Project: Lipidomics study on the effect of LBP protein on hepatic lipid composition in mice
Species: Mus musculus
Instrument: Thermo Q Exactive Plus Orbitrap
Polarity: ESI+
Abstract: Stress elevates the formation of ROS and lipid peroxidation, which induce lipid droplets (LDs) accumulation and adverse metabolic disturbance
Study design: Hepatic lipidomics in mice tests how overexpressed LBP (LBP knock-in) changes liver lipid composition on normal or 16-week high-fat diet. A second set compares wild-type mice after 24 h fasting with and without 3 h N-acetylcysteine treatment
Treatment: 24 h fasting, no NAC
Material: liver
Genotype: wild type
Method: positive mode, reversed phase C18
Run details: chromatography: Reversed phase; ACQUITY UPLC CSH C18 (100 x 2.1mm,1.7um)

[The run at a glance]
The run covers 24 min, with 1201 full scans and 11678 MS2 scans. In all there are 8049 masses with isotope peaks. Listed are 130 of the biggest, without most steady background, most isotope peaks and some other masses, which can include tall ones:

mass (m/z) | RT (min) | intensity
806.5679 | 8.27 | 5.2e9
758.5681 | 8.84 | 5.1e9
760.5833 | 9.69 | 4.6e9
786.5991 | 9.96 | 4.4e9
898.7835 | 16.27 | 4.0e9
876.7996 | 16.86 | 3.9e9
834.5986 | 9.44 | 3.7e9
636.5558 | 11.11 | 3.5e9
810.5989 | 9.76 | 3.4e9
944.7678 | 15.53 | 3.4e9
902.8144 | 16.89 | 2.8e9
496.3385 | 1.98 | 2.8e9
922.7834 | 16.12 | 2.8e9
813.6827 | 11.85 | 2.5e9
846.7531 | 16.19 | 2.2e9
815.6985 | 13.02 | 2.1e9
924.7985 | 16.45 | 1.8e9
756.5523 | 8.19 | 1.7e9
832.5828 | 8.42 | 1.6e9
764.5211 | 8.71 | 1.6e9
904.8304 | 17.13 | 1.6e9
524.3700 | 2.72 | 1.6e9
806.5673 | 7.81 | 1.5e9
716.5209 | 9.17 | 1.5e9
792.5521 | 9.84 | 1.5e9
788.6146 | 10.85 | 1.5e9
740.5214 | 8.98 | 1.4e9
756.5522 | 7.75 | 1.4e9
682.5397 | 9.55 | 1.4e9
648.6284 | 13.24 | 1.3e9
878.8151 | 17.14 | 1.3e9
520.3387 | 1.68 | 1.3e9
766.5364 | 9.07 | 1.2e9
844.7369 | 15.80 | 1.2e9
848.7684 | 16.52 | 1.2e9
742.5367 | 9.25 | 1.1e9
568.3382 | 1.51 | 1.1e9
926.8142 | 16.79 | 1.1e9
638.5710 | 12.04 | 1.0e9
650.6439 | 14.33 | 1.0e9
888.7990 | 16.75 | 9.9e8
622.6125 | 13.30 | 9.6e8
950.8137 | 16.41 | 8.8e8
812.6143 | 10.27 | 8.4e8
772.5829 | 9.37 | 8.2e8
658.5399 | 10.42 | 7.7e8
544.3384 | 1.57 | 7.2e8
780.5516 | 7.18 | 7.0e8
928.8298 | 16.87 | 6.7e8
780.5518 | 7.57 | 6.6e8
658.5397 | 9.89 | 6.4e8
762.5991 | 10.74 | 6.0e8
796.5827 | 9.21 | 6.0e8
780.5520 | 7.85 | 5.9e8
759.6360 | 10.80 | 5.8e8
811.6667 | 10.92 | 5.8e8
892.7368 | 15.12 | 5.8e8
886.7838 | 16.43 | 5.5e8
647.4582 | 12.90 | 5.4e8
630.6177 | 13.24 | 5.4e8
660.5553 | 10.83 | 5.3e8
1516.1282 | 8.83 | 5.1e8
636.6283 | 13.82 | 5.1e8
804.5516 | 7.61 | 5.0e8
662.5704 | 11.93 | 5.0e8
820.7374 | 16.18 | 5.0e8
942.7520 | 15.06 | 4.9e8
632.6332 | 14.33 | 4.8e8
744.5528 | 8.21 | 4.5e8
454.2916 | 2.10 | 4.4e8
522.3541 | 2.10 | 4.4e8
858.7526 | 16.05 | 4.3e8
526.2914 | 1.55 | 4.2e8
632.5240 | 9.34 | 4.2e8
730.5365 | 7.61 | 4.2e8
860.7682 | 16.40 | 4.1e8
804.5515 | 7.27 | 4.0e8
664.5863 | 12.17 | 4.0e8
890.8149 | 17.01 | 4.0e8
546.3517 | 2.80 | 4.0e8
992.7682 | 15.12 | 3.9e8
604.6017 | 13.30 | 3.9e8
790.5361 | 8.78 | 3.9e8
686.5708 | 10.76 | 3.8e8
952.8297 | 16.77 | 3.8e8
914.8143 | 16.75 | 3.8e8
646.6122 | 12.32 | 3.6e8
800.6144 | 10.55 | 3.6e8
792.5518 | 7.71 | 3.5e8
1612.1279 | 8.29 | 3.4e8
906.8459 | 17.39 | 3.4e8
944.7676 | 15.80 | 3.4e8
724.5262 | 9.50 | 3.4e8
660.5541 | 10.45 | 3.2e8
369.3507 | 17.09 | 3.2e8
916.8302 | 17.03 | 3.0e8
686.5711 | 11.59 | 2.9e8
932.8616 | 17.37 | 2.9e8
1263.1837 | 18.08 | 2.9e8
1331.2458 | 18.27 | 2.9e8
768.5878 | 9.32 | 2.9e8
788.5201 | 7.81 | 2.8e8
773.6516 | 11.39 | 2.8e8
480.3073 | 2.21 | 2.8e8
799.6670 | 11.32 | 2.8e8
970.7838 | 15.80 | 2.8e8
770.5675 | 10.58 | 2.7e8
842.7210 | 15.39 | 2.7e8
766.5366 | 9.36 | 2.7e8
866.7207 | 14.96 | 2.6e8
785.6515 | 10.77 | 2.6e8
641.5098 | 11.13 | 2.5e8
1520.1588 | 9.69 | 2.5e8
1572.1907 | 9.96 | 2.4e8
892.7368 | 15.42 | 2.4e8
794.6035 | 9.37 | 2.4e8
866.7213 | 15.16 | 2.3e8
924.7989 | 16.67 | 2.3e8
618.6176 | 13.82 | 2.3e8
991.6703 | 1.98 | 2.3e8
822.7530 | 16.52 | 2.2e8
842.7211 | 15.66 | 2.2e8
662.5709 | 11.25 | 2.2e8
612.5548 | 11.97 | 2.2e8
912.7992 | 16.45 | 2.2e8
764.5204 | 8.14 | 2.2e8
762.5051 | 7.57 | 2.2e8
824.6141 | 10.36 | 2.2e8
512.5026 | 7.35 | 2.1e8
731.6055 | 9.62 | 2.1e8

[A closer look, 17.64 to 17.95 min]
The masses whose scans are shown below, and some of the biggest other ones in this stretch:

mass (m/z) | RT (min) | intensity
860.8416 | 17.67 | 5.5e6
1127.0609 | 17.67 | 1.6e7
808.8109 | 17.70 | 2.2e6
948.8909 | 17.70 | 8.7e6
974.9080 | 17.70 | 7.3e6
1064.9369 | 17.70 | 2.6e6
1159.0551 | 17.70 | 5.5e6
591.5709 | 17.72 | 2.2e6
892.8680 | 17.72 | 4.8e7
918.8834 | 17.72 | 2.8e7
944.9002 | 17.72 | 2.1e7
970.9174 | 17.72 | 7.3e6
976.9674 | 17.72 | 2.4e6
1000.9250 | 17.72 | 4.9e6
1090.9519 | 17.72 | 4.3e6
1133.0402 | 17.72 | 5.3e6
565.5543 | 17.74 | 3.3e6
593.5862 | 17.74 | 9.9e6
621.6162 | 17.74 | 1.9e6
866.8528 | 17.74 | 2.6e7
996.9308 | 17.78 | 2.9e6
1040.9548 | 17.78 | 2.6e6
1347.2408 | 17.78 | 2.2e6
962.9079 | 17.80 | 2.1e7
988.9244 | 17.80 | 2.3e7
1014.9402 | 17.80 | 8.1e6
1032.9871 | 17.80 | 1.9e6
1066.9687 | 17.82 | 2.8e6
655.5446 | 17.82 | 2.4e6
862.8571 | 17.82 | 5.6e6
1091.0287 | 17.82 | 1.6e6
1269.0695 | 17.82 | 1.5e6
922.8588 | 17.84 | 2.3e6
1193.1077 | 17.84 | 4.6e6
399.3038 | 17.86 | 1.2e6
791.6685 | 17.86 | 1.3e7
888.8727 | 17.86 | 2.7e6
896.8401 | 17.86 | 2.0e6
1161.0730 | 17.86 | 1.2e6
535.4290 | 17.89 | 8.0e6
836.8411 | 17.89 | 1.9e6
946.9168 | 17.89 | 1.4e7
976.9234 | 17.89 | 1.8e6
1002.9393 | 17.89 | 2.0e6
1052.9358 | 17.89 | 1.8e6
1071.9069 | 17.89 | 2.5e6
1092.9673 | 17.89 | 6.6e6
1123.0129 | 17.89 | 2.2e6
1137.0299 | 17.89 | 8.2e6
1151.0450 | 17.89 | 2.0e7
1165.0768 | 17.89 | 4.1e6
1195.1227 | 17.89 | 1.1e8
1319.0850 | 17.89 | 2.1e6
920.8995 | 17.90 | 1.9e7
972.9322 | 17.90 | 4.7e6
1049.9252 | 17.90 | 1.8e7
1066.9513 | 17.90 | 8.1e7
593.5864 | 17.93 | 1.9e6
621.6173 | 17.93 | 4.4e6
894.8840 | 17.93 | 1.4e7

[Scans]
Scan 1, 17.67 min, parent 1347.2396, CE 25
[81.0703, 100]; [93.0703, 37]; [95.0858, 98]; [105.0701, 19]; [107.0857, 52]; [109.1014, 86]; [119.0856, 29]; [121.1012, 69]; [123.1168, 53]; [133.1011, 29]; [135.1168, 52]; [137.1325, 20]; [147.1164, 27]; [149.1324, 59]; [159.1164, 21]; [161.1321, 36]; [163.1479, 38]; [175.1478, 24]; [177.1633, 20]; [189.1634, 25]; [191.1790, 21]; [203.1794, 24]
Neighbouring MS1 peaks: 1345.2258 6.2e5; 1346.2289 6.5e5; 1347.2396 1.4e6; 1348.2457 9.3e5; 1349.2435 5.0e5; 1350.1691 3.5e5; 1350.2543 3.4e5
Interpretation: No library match. No confident formula. By mass alone: 163.1479 C12H19+, 161.1321 C12H17+, 159.1164 C12H15+, 149.1324 C11H17+, 147.1164 C11H15+, 137.1325 C10H17+, 135.1168 C10H15+, 133.1011 C10H13+, 123.1168 C9H15+, 121.1012 C9H13+, 119.0856 C9H11+, 109.1014 C8H13+, 107.0857 C8H11+, 105.0701 C8H9+, 95.0858 C7H11+, 93.0703 C7H9+, 81.0703 C6H9+.

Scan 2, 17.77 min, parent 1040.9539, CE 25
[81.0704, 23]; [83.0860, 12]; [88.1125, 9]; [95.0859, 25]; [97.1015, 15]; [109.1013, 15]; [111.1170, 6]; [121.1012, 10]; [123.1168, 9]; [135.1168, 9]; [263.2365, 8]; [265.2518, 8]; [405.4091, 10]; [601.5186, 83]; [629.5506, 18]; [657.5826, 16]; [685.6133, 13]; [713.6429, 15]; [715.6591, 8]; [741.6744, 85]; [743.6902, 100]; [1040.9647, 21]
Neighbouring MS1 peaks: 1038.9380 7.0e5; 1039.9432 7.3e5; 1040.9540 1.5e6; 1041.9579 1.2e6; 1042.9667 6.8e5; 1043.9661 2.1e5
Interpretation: The ion is C67H126NO6+. Confidence 0.95. Likely class: Glycerolipids.
Peak formulas, by exact mass: 1040.9647: C67H126NO6+ precursor | 743.6902: C49H91O4+ | 741.6744: C49H89O4+ | 715.6591: C47H87O4+ | 713.6429: C47H85O4+ | 685.6133: C45H81O4+ | 657.5826: C43H77O4+ | 629.5506: C41H73O4+ | 601.5186: C39H69O4+ | 405.4091: C28H53O+ | 263.2365: C18H31O+ | 135.1168: C10H15+ | 123.1168: C9H15+ | 121.1012: C9H13+ | 111.1170: C8H15+ | 109.1013: C8H13+ | 97.1015: C7H13+ | 95.0859: C7H11+ | 83.0860: C6H11+ | 81.0704: C6H9+

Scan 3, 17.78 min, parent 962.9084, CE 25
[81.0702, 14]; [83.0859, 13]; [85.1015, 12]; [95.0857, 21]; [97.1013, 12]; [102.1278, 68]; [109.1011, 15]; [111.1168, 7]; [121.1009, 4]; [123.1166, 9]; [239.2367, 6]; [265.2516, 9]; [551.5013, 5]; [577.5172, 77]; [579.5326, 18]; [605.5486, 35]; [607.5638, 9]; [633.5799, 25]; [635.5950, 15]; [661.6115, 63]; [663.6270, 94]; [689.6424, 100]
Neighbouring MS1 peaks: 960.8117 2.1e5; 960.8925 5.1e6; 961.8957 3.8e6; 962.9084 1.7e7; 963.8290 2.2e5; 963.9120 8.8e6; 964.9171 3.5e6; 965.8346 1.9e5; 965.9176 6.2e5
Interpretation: The ion is C61H120NO6+. Confidence 0.99. Likely class: Glycerolipids.
Peak formulas, by exact mass: 689.6424: C45H85O4+ | 663.6270: C43H83O4+ | 661.6115: C43H81O4+ | 633.5799: C41H77O4+ | 605.5486: C39H73O4+ | 239.2367: C16H31O+ | 123.1166: C9H15+ | 121.1009: C9H13+ | 111.1168: C8H15+ | 109.1011: C8H13+ | 97.1013: C7H13+ | 95.0857: C7H11+ | 85.1015: C6H13+ | 83.0859: C6H11+ | 81.0702: C6H9+

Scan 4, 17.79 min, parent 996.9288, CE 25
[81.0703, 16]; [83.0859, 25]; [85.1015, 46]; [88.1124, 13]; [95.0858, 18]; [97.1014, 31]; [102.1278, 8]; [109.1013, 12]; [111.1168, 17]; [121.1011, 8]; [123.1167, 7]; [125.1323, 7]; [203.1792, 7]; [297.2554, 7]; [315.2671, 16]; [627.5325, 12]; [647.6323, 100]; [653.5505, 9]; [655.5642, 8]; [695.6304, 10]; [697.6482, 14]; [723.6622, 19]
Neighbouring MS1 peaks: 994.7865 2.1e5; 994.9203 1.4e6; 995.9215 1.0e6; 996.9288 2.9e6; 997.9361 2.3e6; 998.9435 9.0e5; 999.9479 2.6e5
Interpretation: Ion formula probably C65H122NO5+. Another ion of the same compound would help confirm this. Confidence 0.82.
Peak formulas, by exact mass: 697.6482: C47H85O3+ | 655.5642: C43H75O4+ | 647.6323: C43H83O3+ | 203.1792: C15H23+ | 125.1323: C9H17+ | 123.1167: C9H15+ | 121.1011: C9H13+ | 111.1168: C8H15+ | 109.1013: C8H13+ | 102.1278: C6H16N+ | 97.1014: C7H13+ | 95.0858: C7H11+ | 88.1124: C5H14N+ | 85.1015: C6H13+ | 83.0859: C6H11+ | 81.0703: C6H9+

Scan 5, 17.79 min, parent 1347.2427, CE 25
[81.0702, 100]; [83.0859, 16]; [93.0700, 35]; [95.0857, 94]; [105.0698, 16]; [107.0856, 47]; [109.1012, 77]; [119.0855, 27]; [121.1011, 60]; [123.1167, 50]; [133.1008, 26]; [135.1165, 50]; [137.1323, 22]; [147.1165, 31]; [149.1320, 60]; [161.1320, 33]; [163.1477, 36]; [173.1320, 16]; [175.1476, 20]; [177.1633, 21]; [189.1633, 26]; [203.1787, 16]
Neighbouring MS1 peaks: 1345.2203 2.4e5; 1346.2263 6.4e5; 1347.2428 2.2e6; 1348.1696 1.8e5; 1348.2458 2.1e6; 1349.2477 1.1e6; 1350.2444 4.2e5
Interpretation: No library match. No confident formula. By mass alone: 173.1320 C13H17+, 163.1477 C12H19+, 149.1320 C11H17+, 147.1165 C11H15+, 137.1323 C10H17+, 135.1165 C10H15+, 133.1008 C10H13+, 123.1167 C9H15+, 121.1011 C9H13+, 119.0855 C9H11+, 109.1012 C8H13+, 107.0856 C8H11+, 105.0698 C8H9+, 95.0857 C7H11+, 93.0700 C7H9+, 83.0859 C6H11+, 81.0702 C6H9+.

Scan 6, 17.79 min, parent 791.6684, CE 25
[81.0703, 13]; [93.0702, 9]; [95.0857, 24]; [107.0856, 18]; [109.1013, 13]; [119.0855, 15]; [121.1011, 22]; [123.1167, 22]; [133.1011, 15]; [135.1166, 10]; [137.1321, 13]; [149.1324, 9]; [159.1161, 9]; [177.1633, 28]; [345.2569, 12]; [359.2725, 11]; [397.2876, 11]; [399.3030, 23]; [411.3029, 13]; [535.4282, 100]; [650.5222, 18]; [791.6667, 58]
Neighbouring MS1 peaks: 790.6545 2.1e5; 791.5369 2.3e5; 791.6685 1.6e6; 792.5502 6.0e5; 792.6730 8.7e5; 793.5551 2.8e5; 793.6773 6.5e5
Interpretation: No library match. No confident formula. By mass alone: 149.1324 C11H17+, 137.1321 C10H17+, 135.1166 C10H15+, 133.1011 C10H13+, 123.1167 C9H15+, 121.1011 C9H13+, 119.0855 C9H11+, 109.1013 C8H13+, 107.0856 C8H11+, 95.0857 C7H11+, 93.0702 C7H9+, 81.0703 C6H9+.

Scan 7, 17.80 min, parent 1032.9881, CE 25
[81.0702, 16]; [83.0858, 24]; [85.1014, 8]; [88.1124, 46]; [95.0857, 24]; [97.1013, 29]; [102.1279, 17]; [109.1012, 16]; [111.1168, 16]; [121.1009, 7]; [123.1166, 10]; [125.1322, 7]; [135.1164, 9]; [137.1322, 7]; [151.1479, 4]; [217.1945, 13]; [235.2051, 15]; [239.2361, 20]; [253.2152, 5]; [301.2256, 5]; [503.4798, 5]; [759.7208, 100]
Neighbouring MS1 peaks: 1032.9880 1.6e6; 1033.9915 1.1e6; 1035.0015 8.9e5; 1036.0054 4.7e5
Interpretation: Ion formula probably C66H130NO6+. Confidence 0.72.
Peak formulas, by exact mass: 759.7208: C50H95O4+ | 235.2051: C16H27O+ | 217.1945: C16H25+ | 151.1479: C11H19+ | 137.1322: C10H17+ | 135.1164: C10H15+ | 125.1322: C9H17+ | 123.1166: C9H15+ | 121.1009: C9H13+ | 111.1168: C8H15+ | 109.1012: C8H13+ | 97.1013: C7H13+ | 95.0857: C7H11+ | 85.1014: C6H13+ | 83.0858: C6H11+ | 81.0702: C6H9+

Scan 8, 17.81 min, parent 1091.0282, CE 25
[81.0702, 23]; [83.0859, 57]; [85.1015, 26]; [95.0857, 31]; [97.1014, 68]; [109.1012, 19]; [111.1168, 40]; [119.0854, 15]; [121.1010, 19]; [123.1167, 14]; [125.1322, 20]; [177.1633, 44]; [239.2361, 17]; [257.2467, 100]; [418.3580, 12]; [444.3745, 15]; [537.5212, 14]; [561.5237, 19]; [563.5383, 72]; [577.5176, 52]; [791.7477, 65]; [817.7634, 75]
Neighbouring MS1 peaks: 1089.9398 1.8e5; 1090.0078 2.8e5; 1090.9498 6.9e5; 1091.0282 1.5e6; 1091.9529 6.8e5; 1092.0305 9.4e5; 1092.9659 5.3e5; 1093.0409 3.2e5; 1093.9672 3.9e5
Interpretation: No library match. No confident formula. By mass alone: 125.1322 C9H17+, 123.1167 C9H15+, 121.1010 C9H13+, 119.0854 C9H11+, 111.1168 C8H15+, 109.1012 C8H13+, 97.1014 C7H13+, 95.0857 C7H11+, 85.1015 C6H13+, 83.0859 C6H11+, 81.0702 C6H9+.

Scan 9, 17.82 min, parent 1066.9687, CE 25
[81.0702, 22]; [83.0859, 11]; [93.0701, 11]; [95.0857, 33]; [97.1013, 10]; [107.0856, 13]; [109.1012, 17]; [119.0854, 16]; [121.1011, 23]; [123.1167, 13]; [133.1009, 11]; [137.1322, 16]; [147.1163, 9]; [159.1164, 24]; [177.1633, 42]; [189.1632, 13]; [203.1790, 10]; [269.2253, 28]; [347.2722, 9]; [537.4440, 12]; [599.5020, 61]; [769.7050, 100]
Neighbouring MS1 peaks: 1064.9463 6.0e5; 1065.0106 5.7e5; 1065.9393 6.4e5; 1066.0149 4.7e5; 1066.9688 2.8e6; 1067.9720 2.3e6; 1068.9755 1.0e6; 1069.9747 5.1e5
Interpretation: Ion formula probably C69H128NO6+.
Peak formulas, by exact mass: 769.7050: C51H93O4+ | 599.5020: C39H67O4+ | 203.1790: C15H23+ | 189.1632: C14H21+ | 177.1633: C13H21+ | 159.1164: C12H15+ | 147.1163: C11H15+ | 137.1322: C10H17+ | 133.1009: C10H13+ | 123.1167: C9H15+ | 121.1011: C9H13+ | 119.0854: C9H11+ | 109.1012: C8H13+ | 107.0856: C8H11+ | 97.1013: C7H13+ | 95.0857: C7H11+ | 93.0701: C7H9+ | 83.0859: C6H11+ | 81.0702: C6H9+

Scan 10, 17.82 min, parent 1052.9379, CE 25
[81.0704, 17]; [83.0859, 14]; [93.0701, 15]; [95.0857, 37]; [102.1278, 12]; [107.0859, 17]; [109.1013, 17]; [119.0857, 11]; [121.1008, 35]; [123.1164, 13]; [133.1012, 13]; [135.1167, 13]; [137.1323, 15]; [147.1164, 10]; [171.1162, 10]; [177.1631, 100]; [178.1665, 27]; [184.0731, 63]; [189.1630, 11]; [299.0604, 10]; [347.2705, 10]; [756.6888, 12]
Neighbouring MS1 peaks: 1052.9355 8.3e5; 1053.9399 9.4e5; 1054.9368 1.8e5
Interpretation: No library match. No confident formula. By mass alone: 147.1164 C11H15+, 137.1323 C10H17+, 135.1167 C10H15+, 133.1012 C10H13+, 123.1164 C9H15+, 121.1008 C9H13+, 119.0857 C9H11+, 109.1013 C8H13+, 107.0859 C8H11+, 102.1278 C6H16N+, 95.0857 C7H11+, 93.0701 C7H9+, 83.0859 C6H11+, 81.0704 C6H9+.

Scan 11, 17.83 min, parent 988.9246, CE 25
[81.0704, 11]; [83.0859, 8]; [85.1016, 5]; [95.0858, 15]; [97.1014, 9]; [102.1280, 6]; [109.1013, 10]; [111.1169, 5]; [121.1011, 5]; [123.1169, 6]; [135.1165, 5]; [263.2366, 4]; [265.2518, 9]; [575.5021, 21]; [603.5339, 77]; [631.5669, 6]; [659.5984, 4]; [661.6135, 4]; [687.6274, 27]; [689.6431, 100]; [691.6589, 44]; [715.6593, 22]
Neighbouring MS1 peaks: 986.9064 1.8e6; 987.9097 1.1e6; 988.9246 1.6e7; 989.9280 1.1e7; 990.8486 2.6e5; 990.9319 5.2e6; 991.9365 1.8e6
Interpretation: Lipid: TG 60:2 (C63H118O6, [M+NH4]+).
Peak formulas, by exact mass: 715.6593: C47H87O4+ | 691.6589: C45H87O4+ | 689.6431: C45H85O4+ | 687.6274: C45H83O4+ | 631.5669: C41H75O4+ | 603.5339: C39H71O4+ | 575.5021: C37H67O4+ | 263.2366: C18H31O+ | 135.1165: C10H15+ | 123.1169: C9H15+ | 121.1011: C9H13+ | 111.1169: C8H15+ | 109.1013: C8H13+ | 102.1280: C6H16N+ | 97.1014: C7H13+ | 95.0858: C7H11+ | 85.1016: C6H13+ | 83.0859: C6H11+ | 81.0704: C6H9+

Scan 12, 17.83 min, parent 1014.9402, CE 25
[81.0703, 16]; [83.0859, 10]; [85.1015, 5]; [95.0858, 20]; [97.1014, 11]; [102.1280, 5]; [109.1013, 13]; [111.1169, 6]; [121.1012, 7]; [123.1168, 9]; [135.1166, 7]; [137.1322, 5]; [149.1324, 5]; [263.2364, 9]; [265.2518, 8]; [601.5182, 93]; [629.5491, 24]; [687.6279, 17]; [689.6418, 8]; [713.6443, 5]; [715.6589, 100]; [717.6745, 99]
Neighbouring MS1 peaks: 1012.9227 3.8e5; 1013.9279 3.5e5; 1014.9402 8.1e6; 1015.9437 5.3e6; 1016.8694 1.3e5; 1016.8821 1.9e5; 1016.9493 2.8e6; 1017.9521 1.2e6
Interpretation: Level 3: TG 62:3 | C65H120O6 | [M+NH4]+.
Peak formulas, by exact mass: 717.6745: C47H89O4+ | 715.6589: C47H87O4+ | 713.6443: C47H85O4+ | 687.6279: C45H83O4+ | 629.5491: C41H73O4+ | 601.5182: C39H69O4+ | 263.2364: C18H31O+ | 149.1324: C11H17+ | 137.1322: C10H17+ | 135.1166: C10H15+ | 123.1168: C9H15+ | 121.1012: C9H13+ | 111.1169: C8H15+ | 109.1013: C8H13+ | 102.1280: C6H16N+ | 97.1014: C7H13+ | 95.0858: C7H11+ | 85.1015: C6H13+ | 83.0859: C6H11+ | 81.0703: C6H9+

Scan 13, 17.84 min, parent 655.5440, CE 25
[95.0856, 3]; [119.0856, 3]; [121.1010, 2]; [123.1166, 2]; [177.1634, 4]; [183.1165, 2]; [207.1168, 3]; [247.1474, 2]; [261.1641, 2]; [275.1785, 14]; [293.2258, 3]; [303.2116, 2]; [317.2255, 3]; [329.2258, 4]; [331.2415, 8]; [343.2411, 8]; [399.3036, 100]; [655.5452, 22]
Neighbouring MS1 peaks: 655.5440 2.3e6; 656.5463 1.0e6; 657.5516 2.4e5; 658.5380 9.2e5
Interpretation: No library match. Ranked ion formulas (unconfirmed): C46H71O2+ 0.77. If C46H71O2+: fragments: 399.3036 C30H39+, 343.2411 C26H31+, 331.2415 C25H31+, 329.2258 C25H29+.

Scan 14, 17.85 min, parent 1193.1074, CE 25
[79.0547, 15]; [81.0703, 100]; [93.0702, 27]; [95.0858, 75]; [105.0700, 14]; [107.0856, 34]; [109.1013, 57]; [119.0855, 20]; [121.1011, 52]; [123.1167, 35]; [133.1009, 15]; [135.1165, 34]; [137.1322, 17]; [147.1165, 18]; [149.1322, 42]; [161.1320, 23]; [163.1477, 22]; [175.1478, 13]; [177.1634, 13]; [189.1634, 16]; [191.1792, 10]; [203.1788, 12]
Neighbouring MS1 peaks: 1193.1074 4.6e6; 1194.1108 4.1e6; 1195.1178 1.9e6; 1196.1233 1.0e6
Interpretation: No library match. No confident formula. By mass alone: 163.1477 C12H19+, 161.1320 C12H17+, 149.1322 C11H17+, 147.1165 C11H15+, 137.1322 C10H17+, 135.1165 C10H15+, 133.1009 C10H13+, 123.1167 C9H15+, 121.1011 C9H13+, 119.0855 C9H11+, 109.1013 C8H13+, 107.0856 C8H11+, 105.0700 C8H9+, 95.0858 C7H11+, 93.0702 C7H9+, 81.0703 C6H9+, 79.0547 C6H7+.

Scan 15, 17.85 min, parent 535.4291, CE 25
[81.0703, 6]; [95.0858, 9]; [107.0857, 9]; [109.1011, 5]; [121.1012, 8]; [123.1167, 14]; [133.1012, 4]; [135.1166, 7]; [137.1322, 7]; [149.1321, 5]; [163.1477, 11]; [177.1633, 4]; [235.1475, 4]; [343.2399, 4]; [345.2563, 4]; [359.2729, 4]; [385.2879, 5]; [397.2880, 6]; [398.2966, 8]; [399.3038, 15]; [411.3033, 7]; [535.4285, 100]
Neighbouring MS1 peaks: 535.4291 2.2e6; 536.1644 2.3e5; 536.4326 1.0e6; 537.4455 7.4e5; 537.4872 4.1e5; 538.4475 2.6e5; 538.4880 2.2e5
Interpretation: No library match. Ranked ion formulas (unconfirmed): C40H55+ 0.65. If C40H55+: assigned product ions: 399.3038 C30H39+, 397.2880 C30H37+, 385.2879 C29H37+, 359.2729 C27H35+, 235.1475 C18H19+, 177.1633 C13H21+, 163.1477 C12H19+, 149.1321 C11H17+, 137.1322 C10H17+, 135.1166 C10H15+, 133.1012 C10H13+, 123.1167 C9H15+, 121.1012 C9H13+, 109.1011 C8H13+, 107.0857 C8H11+, 95.0858 C7H11+, 81.0703 C6H9+.

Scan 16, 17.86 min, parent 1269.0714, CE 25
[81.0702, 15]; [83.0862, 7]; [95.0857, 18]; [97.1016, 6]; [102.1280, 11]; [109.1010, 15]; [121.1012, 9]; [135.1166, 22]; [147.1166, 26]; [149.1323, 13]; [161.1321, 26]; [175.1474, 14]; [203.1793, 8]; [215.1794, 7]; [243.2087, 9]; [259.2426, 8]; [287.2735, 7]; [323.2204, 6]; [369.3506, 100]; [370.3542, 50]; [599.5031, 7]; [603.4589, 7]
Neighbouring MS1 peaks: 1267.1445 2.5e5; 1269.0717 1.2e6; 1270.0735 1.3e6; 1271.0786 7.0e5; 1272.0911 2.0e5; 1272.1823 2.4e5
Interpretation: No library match. No confident formula. By mass alone: 161.1321 C12H17+, 149.1323 C11H17+, 147.1166 C11H15+, 135.1166 C10H15+, 121.1012 C9H13+, 109.1010 C8H13+, 102.1280 C6H16N+, 97.1016 C7H13+, 95.0857 C7H11+, 83.0862 C6H11+, 81.0702 C6H9+.

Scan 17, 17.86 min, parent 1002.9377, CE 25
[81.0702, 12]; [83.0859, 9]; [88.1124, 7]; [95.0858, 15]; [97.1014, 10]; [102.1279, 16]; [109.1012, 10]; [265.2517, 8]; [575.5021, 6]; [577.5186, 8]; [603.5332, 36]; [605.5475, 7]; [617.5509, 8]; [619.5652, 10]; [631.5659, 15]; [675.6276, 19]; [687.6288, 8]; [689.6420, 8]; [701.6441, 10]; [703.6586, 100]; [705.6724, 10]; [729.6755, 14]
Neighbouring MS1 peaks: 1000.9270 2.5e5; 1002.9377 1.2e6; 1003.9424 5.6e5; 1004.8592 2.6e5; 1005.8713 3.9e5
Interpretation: The ion is C64H124NO6+. Confidence 0.97.
Peak formulas, by exact mass: 729.6755: C48H89O4+ | 703.6586: C46H87O4+ | 701.6441: C46H85O4+ | 687.6288: C45H83O4+ | 675.6276: C44H83O4+ | 631.5659: C41H75O4+ | 619.5652: C40H75O4+ | 617.5509: C40H73O4+ | 603.5332: C39H71O4+ | 577.5186: C37H69O4+ | 575.5021: C37H67O4+ | 109.1012: C8H13+ | 97.1014: C7H13+ | 95.0858: C7H11+ | 83.0859: C6H11+ | 81.0702: C6H9+

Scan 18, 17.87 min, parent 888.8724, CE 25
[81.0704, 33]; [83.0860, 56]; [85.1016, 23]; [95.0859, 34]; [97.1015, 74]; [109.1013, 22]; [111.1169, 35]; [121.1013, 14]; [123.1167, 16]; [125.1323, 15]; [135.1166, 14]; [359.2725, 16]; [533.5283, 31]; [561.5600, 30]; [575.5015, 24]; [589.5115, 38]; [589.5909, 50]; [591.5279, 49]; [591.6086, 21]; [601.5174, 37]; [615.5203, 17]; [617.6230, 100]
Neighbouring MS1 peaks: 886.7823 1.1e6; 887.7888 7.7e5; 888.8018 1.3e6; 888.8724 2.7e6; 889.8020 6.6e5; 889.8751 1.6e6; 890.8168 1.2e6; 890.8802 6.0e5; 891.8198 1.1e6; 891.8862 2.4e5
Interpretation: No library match. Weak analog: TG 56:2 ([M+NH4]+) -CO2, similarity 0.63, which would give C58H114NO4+. No confident formula. By mass alone: 135.1166 C10H15+, 125.1323 C9H17+, 123.1167 C9H15+, 121.1013 C9H13+, 111.1169 C8H15+, 109.1013 C8H13+, 97.1015 C7H13+, 95.0859 C7H11+, 85.1016 C6H13+, 83.0860 C6H11+, 81.0704 C6H9+.

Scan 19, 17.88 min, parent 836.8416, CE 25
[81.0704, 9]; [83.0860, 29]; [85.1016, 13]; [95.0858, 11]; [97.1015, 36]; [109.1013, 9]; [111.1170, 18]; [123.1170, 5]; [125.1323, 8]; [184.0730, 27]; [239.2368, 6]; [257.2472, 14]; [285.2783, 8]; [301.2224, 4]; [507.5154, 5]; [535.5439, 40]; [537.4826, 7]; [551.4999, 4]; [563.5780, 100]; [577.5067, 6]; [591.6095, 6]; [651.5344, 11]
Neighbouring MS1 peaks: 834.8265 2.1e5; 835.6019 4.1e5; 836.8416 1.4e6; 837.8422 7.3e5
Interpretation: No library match. No confident formula. By mass alone: 125.1323 C9H17+, 111.1170 C8H15+, 109.1013 C8H13+, 97.1015 C7H13+, 95.0858 C7H11+, 85.1016 C6H13+, 83.0860 C6H11+, 81.0704 C6H9+.

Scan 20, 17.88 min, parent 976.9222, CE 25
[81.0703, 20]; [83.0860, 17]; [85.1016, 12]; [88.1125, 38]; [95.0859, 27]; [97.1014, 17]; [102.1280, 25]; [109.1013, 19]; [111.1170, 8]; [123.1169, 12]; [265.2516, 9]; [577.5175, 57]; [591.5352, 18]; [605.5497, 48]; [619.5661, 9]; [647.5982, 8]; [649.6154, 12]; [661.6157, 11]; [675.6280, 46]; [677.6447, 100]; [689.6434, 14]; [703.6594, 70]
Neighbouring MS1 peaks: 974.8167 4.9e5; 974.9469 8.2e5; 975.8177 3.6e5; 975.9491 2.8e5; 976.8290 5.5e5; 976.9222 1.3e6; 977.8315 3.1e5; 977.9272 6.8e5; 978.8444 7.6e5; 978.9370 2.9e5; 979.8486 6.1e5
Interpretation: The ion is C62H122NO6+. Confidence 0.98.
Peak formulas, by exact mass: 703.6594: C46H87O4+ | 689.6434: C45H85O4+ | 677.6447: C44H85O4+ | 675.6280: C44H83O4+ | 661.6157: C43H81O4+ | 649.6154: C42H81O4+ | 647.5982: C42H79O4+ | 619.5661: C40H75O4+ | 605.5497: C39H73O4+ | 591.5352: C38H71O4+ | 577.5175: C37H69O4+ | 123.1169: C9H15+ | 111.1170: C8H15+ | 109.1013: C8H13+ | 97.1014: C7H13+ | 95.0859: C7H11+ | 85.1016: C6H13+ | 83.0860: C6H11+ | 81.0703: C6H9+

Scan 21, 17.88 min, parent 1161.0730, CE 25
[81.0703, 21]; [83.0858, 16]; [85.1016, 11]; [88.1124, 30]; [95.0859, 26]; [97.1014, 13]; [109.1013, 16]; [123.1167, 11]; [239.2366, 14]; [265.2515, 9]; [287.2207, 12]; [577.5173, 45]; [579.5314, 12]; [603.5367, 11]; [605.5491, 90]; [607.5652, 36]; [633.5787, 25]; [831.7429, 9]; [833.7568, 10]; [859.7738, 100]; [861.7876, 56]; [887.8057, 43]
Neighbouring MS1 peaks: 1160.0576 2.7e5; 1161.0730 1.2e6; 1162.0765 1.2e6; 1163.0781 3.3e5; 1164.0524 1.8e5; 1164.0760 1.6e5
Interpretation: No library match. No confident formula. By mass alone: 123.1167 C9H15+, 109.1013 C8H13+, 97.1014 C7H13+, 95.0859 C7H11+, 88.1124 C5H14N+, 85.1016 C6H13+, 83.0858 C6H11+, 81.0703 C6H9+.

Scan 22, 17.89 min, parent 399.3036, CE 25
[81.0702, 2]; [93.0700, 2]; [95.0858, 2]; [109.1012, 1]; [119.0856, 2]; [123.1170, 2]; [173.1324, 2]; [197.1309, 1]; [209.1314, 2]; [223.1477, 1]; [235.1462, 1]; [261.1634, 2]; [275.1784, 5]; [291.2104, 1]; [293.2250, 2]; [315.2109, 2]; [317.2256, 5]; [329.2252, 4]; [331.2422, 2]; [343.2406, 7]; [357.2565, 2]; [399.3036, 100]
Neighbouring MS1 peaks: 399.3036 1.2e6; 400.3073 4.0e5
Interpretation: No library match. No confident formula. Neutral losses: C5H8 to 331.2422. By mass alone: 173.1324 C13H17+, 123.1170 C9H15+, 119.0856 C9H11+, 109.1012 C8H13+, 95.0858 C7H11+, 93.0700 C7H9+, 81.0702 C6H9+.

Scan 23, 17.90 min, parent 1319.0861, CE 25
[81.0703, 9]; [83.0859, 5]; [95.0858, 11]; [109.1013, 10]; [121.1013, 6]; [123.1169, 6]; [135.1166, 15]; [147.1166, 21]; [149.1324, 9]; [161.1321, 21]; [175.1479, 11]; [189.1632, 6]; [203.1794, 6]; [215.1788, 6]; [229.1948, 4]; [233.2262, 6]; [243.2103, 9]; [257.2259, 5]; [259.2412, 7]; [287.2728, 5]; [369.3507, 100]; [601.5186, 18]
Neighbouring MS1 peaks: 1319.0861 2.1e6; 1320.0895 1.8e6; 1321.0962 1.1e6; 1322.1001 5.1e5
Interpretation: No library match. No confident formula. By mass alone: 161.1321 C12H17+, 149.1324 C11H17+, 147.1166 C11H15+, 135.1166 C10H15+, 123.1169 C9H15+, 121.1013 C9H13+, 109.1013 C8H13+, 95.0858 C7H11+, 81.0703 C6H9+.

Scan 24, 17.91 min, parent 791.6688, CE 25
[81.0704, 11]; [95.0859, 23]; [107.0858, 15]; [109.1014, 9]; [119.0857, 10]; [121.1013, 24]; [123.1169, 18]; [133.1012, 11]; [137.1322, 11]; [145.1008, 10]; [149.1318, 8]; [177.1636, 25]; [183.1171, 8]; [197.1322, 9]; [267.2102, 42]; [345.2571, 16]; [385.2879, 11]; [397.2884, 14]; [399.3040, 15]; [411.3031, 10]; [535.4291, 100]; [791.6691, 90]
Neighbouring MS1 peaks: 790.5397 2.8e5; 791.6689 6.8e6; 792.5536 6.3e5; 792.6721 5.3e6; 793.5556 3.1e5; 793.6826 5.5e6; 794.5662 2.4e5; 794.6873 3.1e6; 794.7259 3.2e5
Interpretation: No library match. No confident formula. By mass alone: 145.1008 C11H13+, 137.1322 C10H17+, 133.1012 C10H13+, 123.1169 C9H15+, 121.1013 C9H13+, 119.0857 C9H11+, 109.1014 C8H13+, 107.0858 C8H11+, 95.0859 C7H11+, 81.0704 C6H9+.

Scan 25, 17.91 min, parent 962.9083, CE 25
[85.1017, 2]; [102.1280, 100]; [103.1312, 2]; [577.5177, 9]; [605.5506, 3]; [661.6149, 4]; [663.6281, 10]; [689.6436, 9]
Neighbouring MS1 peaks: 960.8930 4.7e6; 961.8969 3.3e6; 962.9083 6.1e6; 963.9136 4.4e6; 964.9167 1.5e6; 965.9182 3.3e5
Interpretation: Ion formula probably C61H120NO6+. Confidence 0.85.
Peak formulas, by exact mass: 689.6436: C45H85O4+ | 663.6281: C43H83O4+ | 577.5177: C37H69O4+

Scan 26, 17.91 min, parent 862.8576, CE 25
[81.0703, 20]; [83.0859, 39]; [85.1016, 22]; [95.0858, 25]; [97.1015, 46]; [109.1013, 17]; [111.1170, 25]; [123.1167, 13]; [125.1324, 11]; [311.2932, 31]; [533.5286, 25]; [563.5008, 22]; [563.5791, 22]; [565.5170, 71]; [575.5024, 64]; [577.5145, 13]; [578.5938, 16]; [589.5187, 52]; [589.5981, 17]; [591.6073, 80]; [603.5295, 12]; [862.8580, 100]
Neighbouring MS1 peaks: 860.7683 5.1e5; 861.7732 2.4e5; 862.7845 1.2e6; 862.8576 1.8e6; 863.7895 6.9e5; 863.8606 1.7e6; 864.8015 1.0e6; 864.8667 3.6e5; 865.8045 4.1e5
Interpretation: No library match. No confident formula. By mass alone: 125.1324 C9H17+, 123.1167 C9H15+, 111.1170 C8H15+, 109.1013 C8H13+, 97.1015 C7H13+, 95.0858 C7H11+, 85.1016 C6H13+, 83.0859 C6H11+, 81.0703 C6H9+.

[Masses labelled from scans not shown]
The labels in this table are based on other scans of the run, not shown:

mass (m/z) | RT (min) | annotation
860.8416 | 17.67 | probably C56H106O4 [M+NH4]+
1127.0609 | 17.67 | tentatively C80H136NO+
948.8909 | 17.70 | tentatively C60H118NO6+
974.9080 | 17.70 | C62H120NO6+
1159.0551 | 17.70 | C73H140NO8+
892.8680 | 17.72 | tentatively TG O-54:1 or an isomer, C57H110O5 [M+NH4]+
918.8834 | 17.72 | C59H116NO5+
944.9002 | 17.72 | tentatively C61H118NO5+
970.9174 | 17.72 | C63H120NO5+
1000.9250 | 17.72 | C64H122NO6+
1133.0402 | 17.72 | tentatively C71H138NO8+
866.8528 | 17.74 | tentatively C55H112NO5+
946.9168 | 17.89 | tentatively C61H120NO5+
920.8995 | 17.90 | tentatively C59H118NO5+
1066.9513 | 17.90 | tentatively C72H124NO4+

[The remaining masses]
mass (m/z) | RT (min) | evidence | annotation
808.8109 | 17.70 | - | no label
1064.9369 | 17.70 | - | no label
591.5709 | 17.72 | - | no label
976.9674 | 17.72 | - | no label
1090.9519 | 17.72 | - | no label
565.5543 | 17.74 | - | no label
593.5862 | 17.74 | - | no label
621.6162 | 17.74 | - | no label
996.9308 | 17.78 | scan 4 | tentatively C65H122NO5+
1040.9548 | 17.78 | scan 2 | C67H126NO6+
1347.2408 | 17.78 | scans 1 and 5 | no label
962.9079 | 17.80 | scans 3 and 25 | C61H120NO6+
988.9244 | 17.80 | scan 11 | TG 60:2, C63H118O6 [M+NH4]+
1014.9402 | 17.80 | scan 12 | TG 62:3, C65H120O6 [M+NH4]+
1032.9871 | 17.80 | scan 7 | tentatively C66H130NO6+
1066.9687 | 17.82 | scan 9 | tentatively C69H128NO6+
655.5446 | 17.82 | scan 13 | no label
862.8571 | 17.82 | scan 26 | no label
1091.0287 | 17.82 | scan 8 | no label
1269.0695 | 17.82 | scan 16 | no label
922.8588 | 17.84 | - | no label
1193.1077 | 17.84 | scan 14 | no label
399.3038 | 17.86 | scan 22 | no label
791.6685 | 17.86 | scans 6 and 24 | no label
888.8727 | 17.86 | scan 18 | no label
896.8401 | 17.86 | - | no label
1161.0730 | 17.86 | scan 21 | no label
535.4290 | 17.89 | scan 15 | no label
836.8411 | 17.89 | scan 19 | no label
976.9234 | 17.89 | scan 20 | C62H122NO6+
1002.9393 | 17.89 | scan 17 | C64H124NO6+
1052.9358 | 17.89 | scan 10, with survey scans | probably an isotope peak of 1049.9252
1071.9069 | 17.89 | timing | probably [M+Na]+ of the molecule that gives 1066.9513 (tentatively C72H120O4)
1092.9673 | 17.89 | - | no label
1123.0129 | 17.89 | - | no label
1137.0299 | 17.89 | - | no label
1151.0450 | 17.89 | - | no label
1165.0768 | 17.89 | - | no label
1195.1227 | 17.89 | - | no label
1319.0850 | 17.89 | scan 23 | no label
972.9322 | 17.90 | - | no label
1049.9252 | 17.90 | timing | probably [M+H]+ of the molecule that gives 1066.9513 (tentatively C72H120O4)
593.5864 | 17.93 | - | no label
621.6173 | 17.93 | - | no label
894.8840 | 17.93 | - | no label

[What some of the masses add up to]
- At 17.90 min, 3 masses probably come from one molecule, C72H120O4: 1066.9513 [M+NH4]+, 1049.9252 [M+H]+ and 1071.9069 [M+Na]+.